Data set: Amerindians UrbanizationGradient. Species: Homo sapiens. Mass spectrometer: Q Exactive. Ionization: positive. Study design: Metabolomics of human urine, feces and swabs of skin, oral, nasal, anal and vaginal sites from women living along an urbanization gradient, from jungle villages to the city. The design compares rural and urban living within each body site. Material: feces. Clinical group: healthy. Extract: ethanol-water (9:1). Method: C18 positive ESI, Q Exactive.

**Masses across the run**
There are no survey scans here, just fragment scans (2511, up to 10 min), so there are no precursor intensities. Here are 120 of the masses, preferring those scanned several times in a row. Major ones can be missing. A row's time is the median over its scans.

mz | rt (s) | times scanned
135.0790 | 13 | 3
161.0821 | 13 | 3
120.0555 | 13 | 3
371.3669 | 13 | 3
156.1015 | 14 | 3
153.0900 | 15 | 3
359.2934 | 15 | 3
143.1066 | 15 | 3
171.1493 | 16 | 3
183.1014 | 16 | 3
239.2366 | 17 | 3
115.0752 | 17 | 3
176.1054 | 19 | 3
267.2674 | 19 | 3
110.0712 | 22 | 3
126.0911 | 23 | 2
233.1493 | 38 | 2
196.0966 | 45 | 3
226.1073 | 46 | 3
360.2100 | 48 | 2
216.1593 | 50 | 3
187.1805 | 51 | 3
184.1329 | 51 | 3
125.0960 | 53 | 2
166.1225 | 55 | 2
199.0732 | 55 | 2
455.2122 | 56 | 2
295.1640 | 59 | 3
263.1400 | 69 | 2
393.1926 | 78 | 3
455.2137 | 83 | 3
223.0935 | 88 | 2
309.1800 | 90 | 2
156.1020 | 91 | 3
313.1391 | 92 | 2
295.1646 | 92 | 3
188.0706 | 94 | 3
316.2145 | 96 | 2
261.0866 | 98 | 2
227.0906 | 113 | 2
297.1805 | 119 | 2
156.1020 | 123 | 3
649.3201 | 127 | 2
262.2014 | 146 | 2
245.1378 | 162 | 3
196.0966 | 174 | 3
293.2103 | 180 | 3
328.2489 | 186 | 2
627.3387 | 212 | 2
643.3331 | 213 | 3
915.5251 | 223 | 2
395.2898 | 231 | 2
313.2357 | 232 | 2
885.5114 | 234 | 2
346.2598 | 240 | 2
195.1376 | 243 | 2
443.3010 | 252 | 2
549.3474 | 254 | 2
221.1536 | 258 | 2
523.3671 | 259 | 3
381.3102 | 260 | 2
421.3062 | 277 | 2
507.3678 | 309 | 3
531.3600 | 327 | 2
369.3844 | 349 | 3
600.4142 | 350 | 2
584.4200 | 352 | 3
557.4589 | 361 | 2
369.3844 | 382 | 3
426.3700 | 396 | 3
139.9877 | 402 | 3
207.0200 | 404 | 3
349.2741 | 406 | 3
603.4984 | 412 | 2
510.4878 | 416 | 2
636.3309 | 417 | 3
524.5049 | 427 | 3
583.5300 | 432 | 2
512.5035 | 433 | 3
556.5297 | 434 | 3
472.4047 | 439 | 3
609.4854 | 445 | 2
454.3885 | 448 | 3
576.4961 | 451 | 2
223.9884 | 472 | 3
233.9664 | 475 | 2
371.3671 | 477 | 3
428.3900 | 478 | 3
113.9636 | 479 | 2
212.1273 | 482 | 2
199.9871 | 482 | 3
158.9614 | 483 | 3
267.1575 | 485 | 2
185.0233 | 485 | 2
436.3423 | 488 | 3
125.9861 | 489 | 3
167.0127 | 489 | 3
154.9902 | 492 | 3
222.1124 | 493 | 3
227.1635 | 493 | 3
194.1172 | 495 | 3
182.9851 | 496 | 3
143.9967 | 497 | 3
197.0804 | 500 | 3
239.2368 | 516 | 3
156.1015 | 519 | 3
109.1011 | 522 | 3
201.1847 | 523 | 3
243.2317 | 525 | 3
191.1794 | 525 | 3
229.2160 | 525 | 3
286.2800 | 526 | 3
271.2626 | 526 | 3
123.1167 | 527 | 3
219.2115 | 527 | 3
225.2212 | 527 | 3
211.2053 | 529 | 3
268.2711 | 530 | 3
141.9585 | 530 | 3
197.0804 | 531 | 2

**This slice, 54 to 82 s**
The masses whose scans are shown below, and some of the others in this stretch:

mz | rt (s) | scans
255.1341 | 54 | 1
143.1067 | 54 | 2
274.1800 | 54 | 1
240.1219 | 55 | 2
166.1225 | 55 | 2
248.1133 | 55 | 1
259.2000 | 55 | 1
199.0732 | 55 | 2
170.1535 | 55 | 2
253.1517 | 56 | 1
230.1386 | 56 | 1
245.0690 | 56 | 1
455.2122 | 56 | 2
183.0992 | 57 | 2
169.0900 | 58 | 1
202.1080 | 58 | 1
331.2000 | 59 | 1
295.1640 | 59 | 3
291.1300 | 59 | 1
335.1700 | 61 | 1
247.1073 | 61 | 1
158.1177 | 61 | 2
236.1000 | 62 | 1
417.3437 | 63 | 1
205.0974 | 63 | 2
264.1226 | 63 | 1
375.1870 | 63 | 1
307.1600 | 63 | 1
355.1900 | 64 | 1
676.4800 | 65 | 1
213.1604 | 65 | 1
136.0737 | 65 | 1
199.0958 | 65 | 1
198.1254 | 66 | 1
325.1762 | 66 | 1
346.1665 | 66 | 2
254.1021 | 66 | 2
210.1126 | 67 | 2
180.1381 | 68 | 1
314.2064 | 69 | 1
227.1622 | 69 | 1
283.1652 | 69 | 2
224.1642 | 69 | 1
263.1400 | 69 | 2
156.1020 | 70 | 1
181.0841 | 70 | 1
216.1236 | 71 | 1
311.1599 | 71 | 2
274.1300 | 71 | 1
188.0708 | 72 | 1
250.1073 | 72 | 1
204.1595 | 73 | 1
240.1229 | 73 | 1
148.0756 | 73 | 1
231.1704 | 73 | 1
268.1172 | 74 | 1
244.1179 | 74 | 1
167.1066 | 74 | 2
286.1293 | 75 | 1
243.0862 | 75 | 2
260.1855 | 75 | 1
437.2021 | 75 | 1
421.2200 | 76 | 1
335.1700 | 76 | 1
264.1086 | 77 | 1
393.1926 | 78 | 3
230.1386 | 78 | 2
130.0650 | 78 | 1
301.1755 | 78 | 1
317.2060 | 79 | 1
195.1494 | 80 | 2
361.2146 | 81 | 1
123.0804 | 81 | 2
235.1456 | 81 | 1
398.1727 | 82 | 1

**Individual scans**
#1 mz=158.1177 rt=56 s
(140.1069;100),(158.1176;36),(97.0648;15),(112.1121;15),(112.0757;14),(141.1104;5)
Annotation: C8H16NO2+; most likely C8H15NO2 as [M+H]+. No structure assigned. Confidence 0.75.
Peak assignments: 97.0648 = C6H9O+ (C2H7NO lost) | 112.0757 = C6H10NO+ (C2H6O lost) | 112.1121 = C7H14N+ (CH2O2 lost) | 140.1069 = C8H14NO+ (H2O lost) | 158.1176 = precursor

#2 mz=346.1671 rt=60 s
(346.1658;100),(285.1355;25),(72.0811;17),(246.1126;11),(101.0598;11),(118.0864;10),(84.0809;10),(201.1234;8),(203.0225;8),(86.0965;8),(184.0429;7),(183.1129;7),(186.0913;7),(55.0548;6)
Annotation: Fragments with one fitting formula: 118.0864 C5H12NO2+, 86.0965 C5H12N+, 84.0809 C5H10N+, 72.0811 C4H10N+, 55.0548 C4H7+. No confident formula. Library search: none.

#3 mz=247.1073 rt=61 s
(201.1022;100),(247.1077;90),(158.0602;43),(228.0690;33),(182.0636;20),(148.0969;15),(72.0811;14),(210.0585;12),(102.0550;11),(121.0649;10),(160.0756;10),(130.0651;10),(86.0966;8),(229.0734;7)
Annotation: C13H15N2O3+; most likely C13H14N2O3 as [M+H]+. No structure assigned. Confidence 0.86.
Peak assignments: 72.0811 = C4H10N+ | 102.0550 = C4H8NO2+ | 121.0649 = C8H9O+ | 130.0651 = C9H8N+ | 158.0602 = C10H8NO+ (C3H7NO2 lost) | 160.0756 = C10H10NO+ (C3H5NO2 lost) | 201.1022 = C12H13N2O+ (CH2O2 lost) | 247.1077 = precursor

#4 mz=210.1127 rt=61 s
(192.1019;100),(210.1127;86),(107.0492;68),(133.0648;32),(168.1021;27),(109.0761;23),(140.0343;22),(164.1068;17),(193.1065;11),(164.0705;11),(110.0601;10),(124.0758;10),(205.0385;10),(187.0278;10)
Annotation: C11H16NO3+; most likely C11H15NO3 as [M+H]+. No structure assigned. Confidence 0.91.
Peak assignments: 107.0492 = C7H7O+ | 110.0601 = C6H8NO+ | 124.0758 = C7H10NO+ (C4H6O2 lost) | 133.0648 = C9H9O+ (C2H7NO2 lost) | 140.0343 = C6H6NO3+ (C5H10 lost) | 164.0705 = C9H10NO2+ (C2H6O lost) | 164.1068 = C10H14NO+ (CH2O2 lost) | 168.1021 = C9H14NO2+ (C2H2O lost) | 192.1019 = C11H14NO2+ (H2O lost) | 210.1127 = precursor

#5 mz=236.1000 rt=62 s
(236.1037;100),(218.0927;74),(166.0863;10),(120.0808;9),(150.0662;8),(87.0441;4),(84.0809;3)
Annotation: Ion formula probably C11H14N3O3+. Confidence 0.72.
Peak assignments: 84.0809 = C5H10N+ | 87.0441 = C4H7O2+ | 120.0808 = C8H10N+ | 150.0662 = C7H8N3O+ (C4H6O2 lost) | 166.0863 = C9H12NO2+ (C2H2N2O lost) | 218.0927 = C11H12N3O2+ (H2O lost) | 236.1037 = precursor

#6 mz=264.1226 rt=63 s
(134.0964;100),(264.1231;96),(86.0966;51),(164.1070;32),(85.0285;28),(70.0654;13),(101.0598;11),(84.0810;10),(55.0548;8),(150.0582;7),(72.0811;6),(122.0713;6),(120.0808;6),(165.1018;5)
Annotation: Ion formula C14H18NO4+; adduct and structure open. Confidence 0.98.
Peak assignments: 55.0548 = C4H7+ | 70.0654 = C4H8N+ | 72.0811 = C4H10N+ | 84.0810 = C5H10N+ | 85.0285 = C4H5O2+ | 86.0966 = C5H12N+ | 101.0598 = C5H9O2+ | 120.0808 = C8H10N+ | 134.0964 = C9H12N+ | 164.1070 = C10H14NO+ | 264.1231 = precursor

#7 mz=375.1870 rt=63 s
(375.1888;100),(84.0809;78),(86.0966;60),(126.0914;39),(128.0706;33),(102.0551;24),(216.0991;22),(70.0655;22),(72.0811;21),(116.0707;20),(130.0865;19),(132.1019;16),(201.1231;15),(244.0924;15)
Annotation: C15H27N4O7+; most likely C15H26N4O7 as [M+H]+. No structure assigned. Confidence 0.96.
Peak assignments: 70.0655 = C4H8N+ | 72.0811 = C4H10N+ | 84.0809 = C5H10N+ | 86.0966 = C5H12N+ | 102.0551 = C4H8NO2+ | 116.0707 = C5H10NO2+ | 126.0914 = C7H12NO+ | 128.0706 = C6H10NO2+ | 130.0865 = C6H12NO2+ | 132.1019 = C6H14NO2+ | 201.1231 = C9H17N2O3+ | 244.0924 = C9H14N3O5+ | 375.1888 = precursor

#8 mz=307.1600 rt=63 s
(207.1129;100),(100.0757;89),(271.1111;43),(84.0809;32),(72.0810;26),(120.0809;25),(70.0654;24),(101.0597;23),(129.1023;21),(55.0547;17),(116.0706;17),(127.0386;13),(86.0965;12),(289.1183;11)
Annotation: Fragments with one fitting formula: 120.0809 C8H10N+, 116.0706 C5H10NO2+, 86.0965 C5H12N+, 84.0809 C5H10N+, 72.0810 C4H10N+, 70.0654 C4H8N+, 55.0547 C4H7+. No confident formula. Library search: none.

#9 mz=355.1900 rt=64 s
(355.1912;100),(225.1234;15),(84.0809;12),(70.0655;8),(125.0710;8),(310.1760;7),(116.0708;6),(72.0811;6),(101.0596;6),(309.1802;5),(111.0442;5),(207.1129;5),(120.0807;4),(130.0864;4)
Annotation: Fragments with one fitting formula: 120.0807 C8H10N+, 116.0708 C5H10NO2+, 84.0809 C5H10N+, 72.0811 C4H10N+, 70.0655 C4H8N+. Candidate ion formulas, none certain: C14H31N2O6S+, score 0.09. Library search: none.

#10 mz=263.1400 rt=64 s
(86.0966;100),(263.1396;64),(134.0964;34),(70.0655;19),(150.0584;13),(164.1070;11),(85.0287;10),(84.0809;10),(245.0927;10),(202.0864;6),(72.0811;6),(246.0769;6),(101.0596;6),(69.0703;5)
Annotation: Tentative: H-Ile-Met-OH (C11H22N2O3S, [M+H]+), CCC(C)C(N)C(=O)NC(CCSC)C(=O)O, or a close isomer. Could also be Leu-met (CSCCC(NC(=O)C(N)CC(C)C)C(=O)O).
Peak assignments: 69.0703 = C5H9+ | 70.0655 = C4H8N+ | 72.0811 = C4H10N+ | 84.0809 = C5H10N+ | 86.0966 = C5H12N+ | 150.0584 = C5H12NO2S+ | 263.1396 = precursor

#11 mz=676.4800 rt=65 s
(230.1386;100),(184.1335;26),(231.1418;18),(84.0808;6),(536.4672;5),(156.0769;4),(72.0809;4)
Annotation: Fragments with one fitting formula: 84.0808 C5H10N+. Candidate ion formulas, none certain: C36H70NO8S+, score 0.28. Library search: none.

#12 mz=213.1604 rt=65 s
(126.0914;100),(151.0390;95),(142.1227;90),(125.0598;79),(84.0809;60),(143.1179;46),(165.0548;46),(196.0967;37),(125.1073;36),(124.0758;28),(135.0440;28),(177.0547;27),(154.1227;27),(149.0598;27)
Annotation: Ion formula probably C11H21N2O2+. Confidence 0.57.
Peak assignments: 84.0809 = C5H10N+ | 124.0758 = C7H10NO+ (C4H11NO lost) | 125.0598 = C7H9O2+ (C4H12N2 lost) | 125.1073 = C7H13N2+ (C4H8O2 lost) | 126.0914 = C7H12NO+ (C4H9NO lost) | 142.1227 = C8H16NO+ (C3H5NO lost) | 143.1179 = C7H15N2O+ (C4H6O lost) | 154.1227 = C9H16NO+ (C2H5NO lost)

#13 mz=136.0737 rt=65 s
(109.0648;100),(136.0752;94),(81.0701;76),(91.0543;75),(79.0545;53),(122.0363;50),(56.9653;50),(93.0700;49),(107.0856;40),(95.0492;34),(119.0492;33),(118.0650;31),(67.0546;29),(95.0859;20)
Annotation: Fragments with one fitting formula: 118.0650 C8H8N+, 81.0701 C6H9+, 67.0546 C5H7+. No confident formula. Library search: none.

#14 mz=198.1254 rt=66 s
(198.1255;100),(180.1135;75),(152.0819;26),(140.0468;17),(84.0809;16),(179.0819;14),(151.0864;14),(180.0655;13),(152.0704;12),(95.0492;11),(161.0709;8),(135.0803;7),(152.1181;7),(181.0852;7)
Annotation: Fragments with one fitting formula: 84.0809 C5H10N+. No confident formula. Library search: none.

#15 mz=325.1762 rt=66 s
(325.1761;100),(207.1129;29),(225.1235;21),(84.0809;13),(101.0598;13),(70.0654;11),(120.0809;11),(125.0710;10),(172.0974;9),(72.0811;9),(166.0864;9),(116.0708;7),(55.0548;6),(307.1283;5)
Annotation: C16H25N2O5+; most likely C16H24N2O5 as [M+H]+. No structure assigned. Confidence 0.79.
Peak assignments: 55.0548 = C4H7+ | 70.0654 = C4H8N+ | 72.0811 = C4H10N+ | 84.0809 = C5H10N+ | 101.0598 = C5H9O2+ | 116.0708 = C5H10NO2+ | 120.0809 = C8H10N+ | 125.0710 = C6H9N2O+ | 166.0864 = C9H12NO2+ | 172.0974 = C8H14NO3+ | 207.1129 = C11H15N2O2+ | 225.1235 = C11H17N2O3+ | 325.1761 = precursor

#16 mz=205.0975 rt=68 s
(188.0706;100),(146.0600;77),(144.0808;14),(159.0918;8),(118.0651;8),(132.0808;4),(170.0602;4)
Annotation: Level 2: Tryptophan | C11H12N2O2 | [M+H]+ | NC(Cc1c[nH]c2ccccc12)C(=O)O Ambiguous: O=C(O)CNCc1c[nH]c2ccccc12 fits too.
Peak assignments: 118.0651 = C8H8N+ (C3H5NO2 lost) | 132.0808 = C9H10N+ (C2H3NO2 lost) | 144.0808 = C10H10N+ (CH3NO2 lost) | 146.0600 = C9H8NO+ (C2H5NO lost) | 159.0918 = C10H11N2+ (CH2O2 lost) | 170.0602 = C11H8NO+ (H2O + NH3 lost) | 188.0706 = C11H10NO2+ (NH3 lost)

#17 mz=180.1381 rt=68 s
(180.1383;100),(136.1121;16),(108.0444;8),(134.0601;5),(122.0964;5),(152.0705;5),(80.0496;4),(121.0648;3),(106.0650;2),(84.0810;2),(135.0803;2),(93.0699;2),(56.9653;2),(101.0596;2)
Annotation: Ion formula C11H18NO+; adduct and structure open. Confidence 0.98.
Peak assignments: 80.0496 = C5H6N+ | 84.0810 = C5H10N+ (C6H8O lost) | 93.0699 = C7H9+ (C4H9NO lost) | 106.0650 = C7H8N+ (C4H10O lost) | 108.0444 = C6H6NO+ (C5H12 lost) | 121.0648 = C8H9O+ (C3H9N lost) | 122.0964 = C8H12N+ (C3H6O lost) | 135.0803 = C9H11O+ (C2H7N lost) | 136.1121 = C9H14N+ (C2H4O lost) | 180.1383 = precursor

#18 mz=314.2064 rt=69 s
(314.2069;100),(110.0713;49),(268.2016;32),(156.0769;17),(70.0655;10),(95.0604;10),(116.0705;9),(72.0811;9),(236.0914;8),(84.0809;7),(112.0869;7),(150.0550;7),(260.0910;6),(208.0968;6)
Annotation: Ion formula C15H28N3O4+; adduct and structure open. Confidence 0.99.
Peak assignments: 70.0655 = C4H8N+ | 72.0811 = C4H10N+ | 84.0809 = C5H10N+ | 95.0604 = C5H7N2+ | 110.0713 = C5H8N3+ | 112.0869 = C5H10N3+ | 116.0705 = C5H10NO2+ | 150.0550 = C8H8NO2+ | 156.0769 = C6H10N3O2+ | 268.2016 = C14H26N3O2+ (CH2O2 lost) | 314.2069 = precursor

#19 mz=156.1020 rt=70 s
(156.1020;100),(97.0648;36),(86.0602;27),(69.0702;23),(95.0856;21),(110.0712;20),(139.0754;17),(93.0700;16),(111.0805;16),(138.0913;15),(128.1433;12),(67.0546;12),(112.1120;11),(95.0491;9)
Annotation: Ion formula C8H14NO2+; adduct and structure open. Confidence 0.99.
Peak assignments: 67.0546 = C5H7+ (C3H7NO2 lost) | 69.0702 = C5H9+ (C3H5NO2 lost) | 86.0602 = C4H8NO+ (C4H6O lost) | 93.0700 = C7H9+ (CH5NO2 lost) | 95.0491 = C6H7O+ (C2H7NO lost) | 95.0856 = C7H11+ (CH3NO2 lost) | 97.0648 = C6H9O+ (C2H5NO lost) | 111.0805 = C7H11O+ (CH3NO lost) | 112.1120 = C7H14N+ (CO2 lost) | 138.0913 = C8H12NO+ (H2O lost) | 139.0754 = C8H11O2+ (NH3 lost) | 156.1020 = precursor

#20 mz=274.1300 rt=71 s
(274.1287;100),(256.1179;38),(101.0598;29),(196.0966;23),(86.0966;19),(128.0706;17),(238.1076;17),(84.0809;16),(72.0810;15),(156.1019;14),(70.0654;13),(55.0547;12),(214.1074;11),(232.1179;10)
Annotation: Ion formula C12H20NO6+; adduct and structure open. Confidence 0.99.
Peak assignments: 55.0547 = C4H7+ | 70.0654 = C4H8N+ | 72.0810 = C4H10N+ | 84.0809 = C5H10N+ | 86.0966 = C5H12N+ | 101.0598 = C5H9O2+ | 128.0706 = C6H10NO2+ | 156.1019 = C8H14NO2+ | 196.0966 = C10H14NO3+ (C2H6O3 lost) | 214.1074 = C10H16NO4+ (C2H4O2 lost) | 232.1179 = C10H18NO5+ (C2H2O lost) | 238.1076 = C12H16NO4+ (2 H2O lost) | 256.1179 = C12H18NO5+ (H2O lost) | 274.1287 = precursor

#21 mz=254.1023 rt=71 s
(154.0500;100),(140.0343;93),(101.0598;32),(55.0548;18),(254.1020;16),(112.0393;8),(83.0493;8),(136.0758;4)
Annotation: Ion formula C12H16NO5+; adduct and structure open. Confidence 0.99.
Peak assignments: 55.0548 = C4H7+ | 83.0493 = C5H7O+ | 101.0598 = C5H9O2+ | 112.0393 = C5H6NO2+ | 136.0758 = C8H10NO+ | 140.0343 = C6H6NO3+ | 154.0500 = C7H8NO3+ | 254.1020 = precursor

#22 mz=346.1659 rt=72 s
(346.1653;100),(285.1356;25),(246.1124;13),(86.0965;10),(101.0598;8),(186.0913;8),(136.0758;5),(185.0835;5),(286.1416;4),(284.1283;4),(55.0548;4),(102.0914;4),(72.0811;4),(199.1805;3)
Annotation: Fragments with one fitting formula: 86.0965 C5H12N+, 72.0811 C4H10N+, 55.0548 C4H7+. Candidate ion formulas, none certain: C19H24NO5+, score 0.36. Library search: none.

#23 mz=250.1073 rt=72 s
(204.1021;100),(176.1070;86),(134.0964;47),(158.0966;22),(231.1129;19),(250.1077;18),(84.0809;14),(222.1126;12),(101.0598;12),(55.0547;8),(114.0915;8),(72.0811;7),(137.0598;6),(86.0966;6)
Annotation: Ion formula C13H16NO4+; adduct and structure open. Confidence 1.00.
Peak assignments: 55.0547 = C4H7+ | 72.0811 = C4H10N+ | 84.0809 = C5H10N+ | 86.0966 = C5H12N+ | 101.0598 = C5H9O2+ | 114.0915 = C6H12NO+ | 134.0964 = C9H12N+ | 137.0598 = C8H9O2+ | 158.0966 = C11H12N+ (C2H4O4 lost) | 176.1070 = C11H14NO+ (C2H2O3 lost) | 204.1021 = C12H14NO2+ (CH2O2 lost) | 222.1126 = C12H16NO3+ (CO lost) | 250.1077 = precursor

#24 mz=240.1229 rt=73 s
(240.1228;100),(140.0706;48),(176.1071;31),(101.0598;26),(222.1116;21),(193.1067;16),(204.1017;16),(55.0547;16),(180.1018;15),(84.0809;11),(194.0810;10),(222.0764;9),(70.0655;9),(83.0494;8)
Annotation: C12H18NO4+; most likely C12H17NO4 as [M+H]+. No structure assigned. Confidence 0.75.
Peak assignments: 55.0547 = C4H7+ | 70.0655 = C4H8N+ | 83.0494 = C5H7O+ | 84.0809 = C5H10N+ | 101.0598 = C5H9O2+ | 140.0706 = C7H10NO2+ | 176.1071 = C11H14NO+ (CH2O2 + H2O lost) | 180.1018 = C10H14NO2+ (C2H4O2 lost) | 194.0810 = C10H12NO3+ (C2H6O lost) | 204.1017 = C12H14NO2+ (2 H2O lost) | 222.1116 = C12H16NO3+ (H2O lost) | 240.1228 = precursor

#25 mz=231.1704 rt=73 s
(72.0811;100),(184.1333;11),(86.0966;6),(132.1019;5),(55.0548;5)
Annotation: C11H23N2O3+; most likely C11H22N2O3 as [M+H]+. No structure assigned. Confidence 0.99.
Chance of each structure for C11H22N2O3 [M+H]+: Valylleucine, CC(C)CC(NC(=O)C(N)C(C)C)C(=O)O, p=0.08 | ValylIsoleucine, CCC(C)C(NC(=O)C(N)C(C)C)C(=O)O, p=0.05 | something else, p=0.87
Peak assignments: 55.0548 = C4H7+ | 72.0811 = C4H10N+ | 86.0966 = C5H12N+ | 132.1019 = C6H14NO2+ (C5H9NO lost) | 184.1333 = C10H18NO2+ (CH5NO lost)

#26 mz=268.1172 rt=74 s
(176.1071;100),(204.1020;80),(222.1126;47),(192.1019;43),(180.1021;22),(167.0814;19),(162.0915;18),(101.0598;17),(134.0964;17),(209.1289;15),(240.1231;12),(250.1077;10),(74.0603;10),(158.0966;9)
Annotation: Ion formula C13H18NO5+; adduct and structure open. Confidence 0.99.
Peak assignments: 74.0603 = C3H8NO+ | 101.0598 = C5H9O2+ | 134.0964 = C9H12N+ | 158.0966 = C11H12N+ | 162.0915 = C10H12NO+ | 176.1071 = C11H14NO+ (C2H4O4 lost) | 180.1021 = C10H14NO2+ (C3H4O3 lost) | 192.1019 = C11H14NO2+ (C2H4O3 lost) | 204.1020 = C12H14NO2+ (CH2O2 + H2O lost) | 222.1126 = C12H16NO3+ (CH2O2 lost) | 240.1231 = C12H18NO4+ (CO lost) | 250.1077 = C13H16NO4+ (H2O lost)

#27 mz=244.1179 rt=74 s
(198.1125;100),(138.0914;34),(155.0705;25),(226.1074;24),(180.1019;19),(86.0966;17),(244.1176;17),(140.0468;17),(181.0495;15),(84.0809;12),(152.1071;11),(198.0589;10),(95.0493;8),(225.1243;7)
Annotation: C11H18NO5+; most likely C11H17NO5 as [M+H]+. No structure assigned. Confidence 0.81.
Peak assignments: 84.0809 = C5H10N+ | 86.0966 = C5H12N+ | 95.0493 = C6H7O+ | 138.0914 = C8H12NO+ | 140.0468 = C7H8O3+• | 152.1071 = C9H14NO+ (C2H4O4 lost) | 155.0705 = C8H11O3+ (C3H7NO2 lost) | 180.1019 = C10H14NO2+ (CH2O2 + H2O lost) | 181.0495 = C9H9O4+ | 198.1125 = C10H16NO3+ (CH2O2 lost) | 226.1074 = C11H16NO4+ (H2O lost) | 244.1176 = precursor

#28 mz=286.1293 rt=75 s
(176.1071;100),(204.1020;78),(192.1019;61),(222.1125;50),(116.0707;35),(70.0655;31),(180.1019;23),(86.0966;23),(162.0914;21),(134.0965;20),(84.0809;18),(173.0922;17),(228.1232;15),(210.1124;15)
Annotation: C13H20NO6+; most likely C13H19NO6 as [M+H]+. No structure assigned. Confidence 0.92.
Peak assignments: 70.0655 = C4H8N+ | 84.0809 = C5H10N+ | 86.0966 = C5H12N+ | 116.0707 = C5H10NO2+ | 134.0965 = C9H12N+ | 162.0914 = C10H12NO+ | 176.1071 = C11H14NO+ | 180.1019 = C10H14NO2+ | 192.1019 = C11H14NO2+ (C2H6O4 lost) | 204.1020 = C12H14NO2+ | 210.1124 = C11H16NO3+ (C2H4O3 lost) | 222.1125 = C12H16NO3+ (CH2O2 + H2O lost) | 228.1232 = C11H18NO4+ (C2H2O2 lost)

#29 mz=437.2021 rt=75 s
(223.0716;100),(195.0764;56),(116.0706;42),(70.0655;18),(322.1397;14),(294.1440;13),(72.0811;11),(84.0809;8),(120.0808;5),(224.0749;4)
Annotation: Ion formula probably C20H29N4O7+. Confidence 0.58.
Peak assignments: 70.0655 = C4H8N+ | 72.0811 = C4H10N+ | 84.0809 = C5H10N+ | 116.0706 = C5H10NO2+ | 120.0808 = C8H10N+ | 195.0764 = C9H11N2O3+ | 223.0716 = C10H11N2O4+ | 294.1440 = C14H20N3O4+ | 322.1397 = C15H20N3O5+

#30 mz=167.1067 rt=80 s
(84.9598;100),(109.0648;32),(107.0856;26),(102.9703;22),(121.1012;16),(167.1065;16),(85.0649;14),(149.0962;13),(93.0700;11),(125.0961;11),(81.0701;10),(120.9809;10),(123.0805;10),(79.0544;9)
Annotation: C10H15O2+; most likely C10H14O2 as [M+H]+. No structure assigned. Confidence 0.84.
Peak assignments: 79.0544 = C6H7+ (C4H8O2 lost) | 81.0701 = C6H9+ (C4H6O2 lost) | 85.0649 = C5H9O+ (C5H6O lost) | 93.0700 = C7H9+ (C3H6O2 lost) | 107.0856 = C8H11+ (C2H4O2 lost) | 109.0648 = C7H9O+ (C3H6O lost) | 123.0805 = C8H11O+ (C2H4O lost) | 125.0961 = C8H13O+ (C2H2O lost) | 149.0962 = C10H13O+ (H2O lost) | 167.1065 = precursor

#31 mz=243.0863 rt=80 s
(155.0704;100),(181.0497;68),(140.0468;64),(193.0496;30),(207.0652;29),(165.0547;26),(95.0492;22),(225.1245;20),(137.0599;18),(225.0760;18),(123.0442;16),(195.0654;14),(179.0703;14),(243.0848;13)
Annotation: C11H15O6+; most likely C11H14O6 as [M+H]+. No structure assigned. Confidence 0.95.
Chance of each structure for C11H14O6 [M+H]+: 2,3-dihydroxy-1-(4-hydroxy-3,5-dimethoxyphenyl)propan-1-one, COc1cc(C(=O)C(O)CO)cc(OC)c1O, p=0.48 | methyl 2-hydroxy-2-(4-hydroxy-3,5-dimethoxyphenyl)acetate, COC(=O)C(O)c1cc(OC)c(O)c(OC)c1, p=0.04 | something else, p=0.48
Peak assignments: 95.0492 = C6H7O+ | 123.0442 = C7H7O2+ | 137.0599 = C8H9O2+ | 140.0468 = C7H8O3+• | 155.0704 = C8H11O3+ (C3H4O3 lost) | 165.0547 = C9H9O3+ (C2H6O3 lost) | 179.0703 = C10H11O3+ (CH2O2 + H2O lost) | 181.0497 = C9H9O4+ (C2H6O2 lost) | 193.0496 = C10H9O4+ | 195.0654 = C10H11O4+ (CH4O2 lost) | 207.0652 = C11H11O4+ (2 H2O lost) | 225.0760 = C11H13O5+ (H2O lost) | 243.0848 = precursor

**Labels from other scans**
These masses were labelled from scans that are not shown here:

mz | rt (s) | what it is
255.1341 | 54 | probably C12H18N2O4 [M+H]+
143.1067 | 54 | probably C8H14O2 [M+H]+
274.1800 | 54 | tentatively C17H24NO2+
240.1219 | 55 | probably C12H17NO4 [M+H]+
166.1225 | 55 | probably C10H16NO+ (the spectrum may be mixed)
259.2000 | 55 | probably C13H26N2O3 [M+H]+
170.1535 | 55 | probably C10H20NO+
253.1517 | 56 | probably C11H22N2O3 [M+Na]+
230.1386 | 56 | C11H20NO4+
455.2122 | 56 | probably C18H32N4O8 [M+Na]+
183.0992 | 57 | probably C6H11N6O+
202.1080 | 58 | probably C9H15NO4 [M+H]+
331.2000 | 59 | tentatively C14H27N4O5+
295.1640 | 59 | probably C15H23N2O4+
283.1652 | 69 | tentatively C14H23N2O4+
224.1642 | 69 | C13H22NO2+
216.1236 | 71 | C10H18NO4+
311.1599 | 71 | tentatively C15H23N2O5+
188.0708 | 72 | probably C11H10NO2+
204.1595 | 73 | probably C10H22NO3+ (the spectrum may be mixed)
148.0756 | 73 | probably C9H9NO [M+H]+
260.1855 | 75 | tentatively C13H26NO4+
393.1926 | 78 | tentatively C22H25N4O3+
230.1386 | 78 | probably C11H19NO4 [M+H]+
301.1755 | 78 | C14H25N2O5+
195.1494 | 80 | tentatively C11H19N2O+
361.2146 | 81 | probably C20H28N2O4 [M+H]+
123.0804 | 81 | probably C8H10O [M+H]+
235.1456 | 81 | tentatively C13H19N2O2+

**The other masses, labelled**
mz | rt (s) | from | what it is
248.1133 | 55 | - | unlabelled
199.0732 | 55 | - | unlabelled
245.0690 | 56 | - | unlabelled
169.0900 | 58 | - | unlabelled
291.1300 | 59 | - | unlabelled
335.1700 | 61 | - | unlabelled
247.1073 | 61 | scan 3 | probably C13H14N2O3 [M+H]+
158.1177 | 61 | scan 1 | probably C8H15NO2 [M+H]+
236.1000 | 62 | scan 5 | tentatively C11H14N3O3+
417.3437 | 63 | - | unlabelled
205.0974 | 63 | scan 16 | putatively Tryptophan or an isomer, C11H12N2O2 [M+H]+
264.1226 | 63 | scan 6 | C14H18NO4+
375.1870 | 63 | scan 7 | probably C15H26N4O7 [M+H]+
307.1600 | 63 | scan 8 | unlabelled
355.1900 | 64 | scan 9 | unlabelled
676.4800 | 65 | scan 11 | unlabelled
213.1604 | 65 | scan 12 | tentatively C11H21N2O2+
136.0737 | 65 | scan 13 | unlabelled
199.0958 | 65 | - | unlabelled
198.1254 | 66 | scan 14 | unlabelled
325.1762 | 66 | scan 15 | probably C16H24N2O5 [M+H]+
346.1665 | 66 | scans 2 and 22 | unlabelled
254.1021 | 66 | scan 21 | C12H16NO5+
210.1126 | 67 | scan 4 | probably C11H15NO3 [M+H]+
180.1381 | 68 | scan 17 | C11H18NO+
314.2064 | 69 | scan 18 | C15H28N3O4+
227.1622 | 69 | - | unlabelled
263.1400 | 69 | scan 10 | tentatively H-Ile-Met-OH or an isomer, C11H22N2O3S [M+H]+
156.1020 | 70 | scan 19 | C8H14NO2+
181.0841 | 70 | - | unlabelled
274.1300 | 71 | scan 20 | C12H20NO6+
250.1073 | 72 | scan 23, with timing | probably [M+H-2H2O]+ of the molecule that gives 286.1293 (C13H19NO6)
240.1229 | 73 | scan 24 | probably C12H17NO4 [M+H]+
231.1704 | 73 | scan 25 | probably C11H22N2O3 [M+H]+
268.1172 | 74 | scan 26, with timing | probably [M+H-H2O]+ of the molecule that gives 286.1293 (C13H19NO6)
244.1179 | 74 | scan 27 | probably C11H17NO5 [M+H]+
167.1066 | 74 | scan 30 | probably C10H14O2 [M+H]+
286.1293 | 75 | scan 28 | probably C13H19NO6 [M+H]+
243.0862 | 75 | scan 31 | probably C11H14O6 [M+H]+
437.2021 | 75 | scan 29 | tentatively C20H29N4O7+
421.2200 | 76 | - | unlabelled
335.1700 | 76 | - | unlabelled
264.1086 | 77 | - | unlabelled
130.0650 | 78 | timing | probably [M+H-H2O]+ of the molecule that gives 148.0756 (C9H9NO)
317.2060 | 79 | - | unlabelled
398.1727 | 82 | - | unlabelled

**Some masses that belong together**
- At 73 s, 2 masses probably come from one molecule, C9H9NO: 148.0756 [M+H]+ and 130.0650 [M+H-H2O]+.
- At 75 s, 3 masses probably come from one molecule, C13H19NO6: 286.1293 [M+H]+, 268.1172 [M+H-H2O]+ and 250.1073 [M+H-2H2O]+.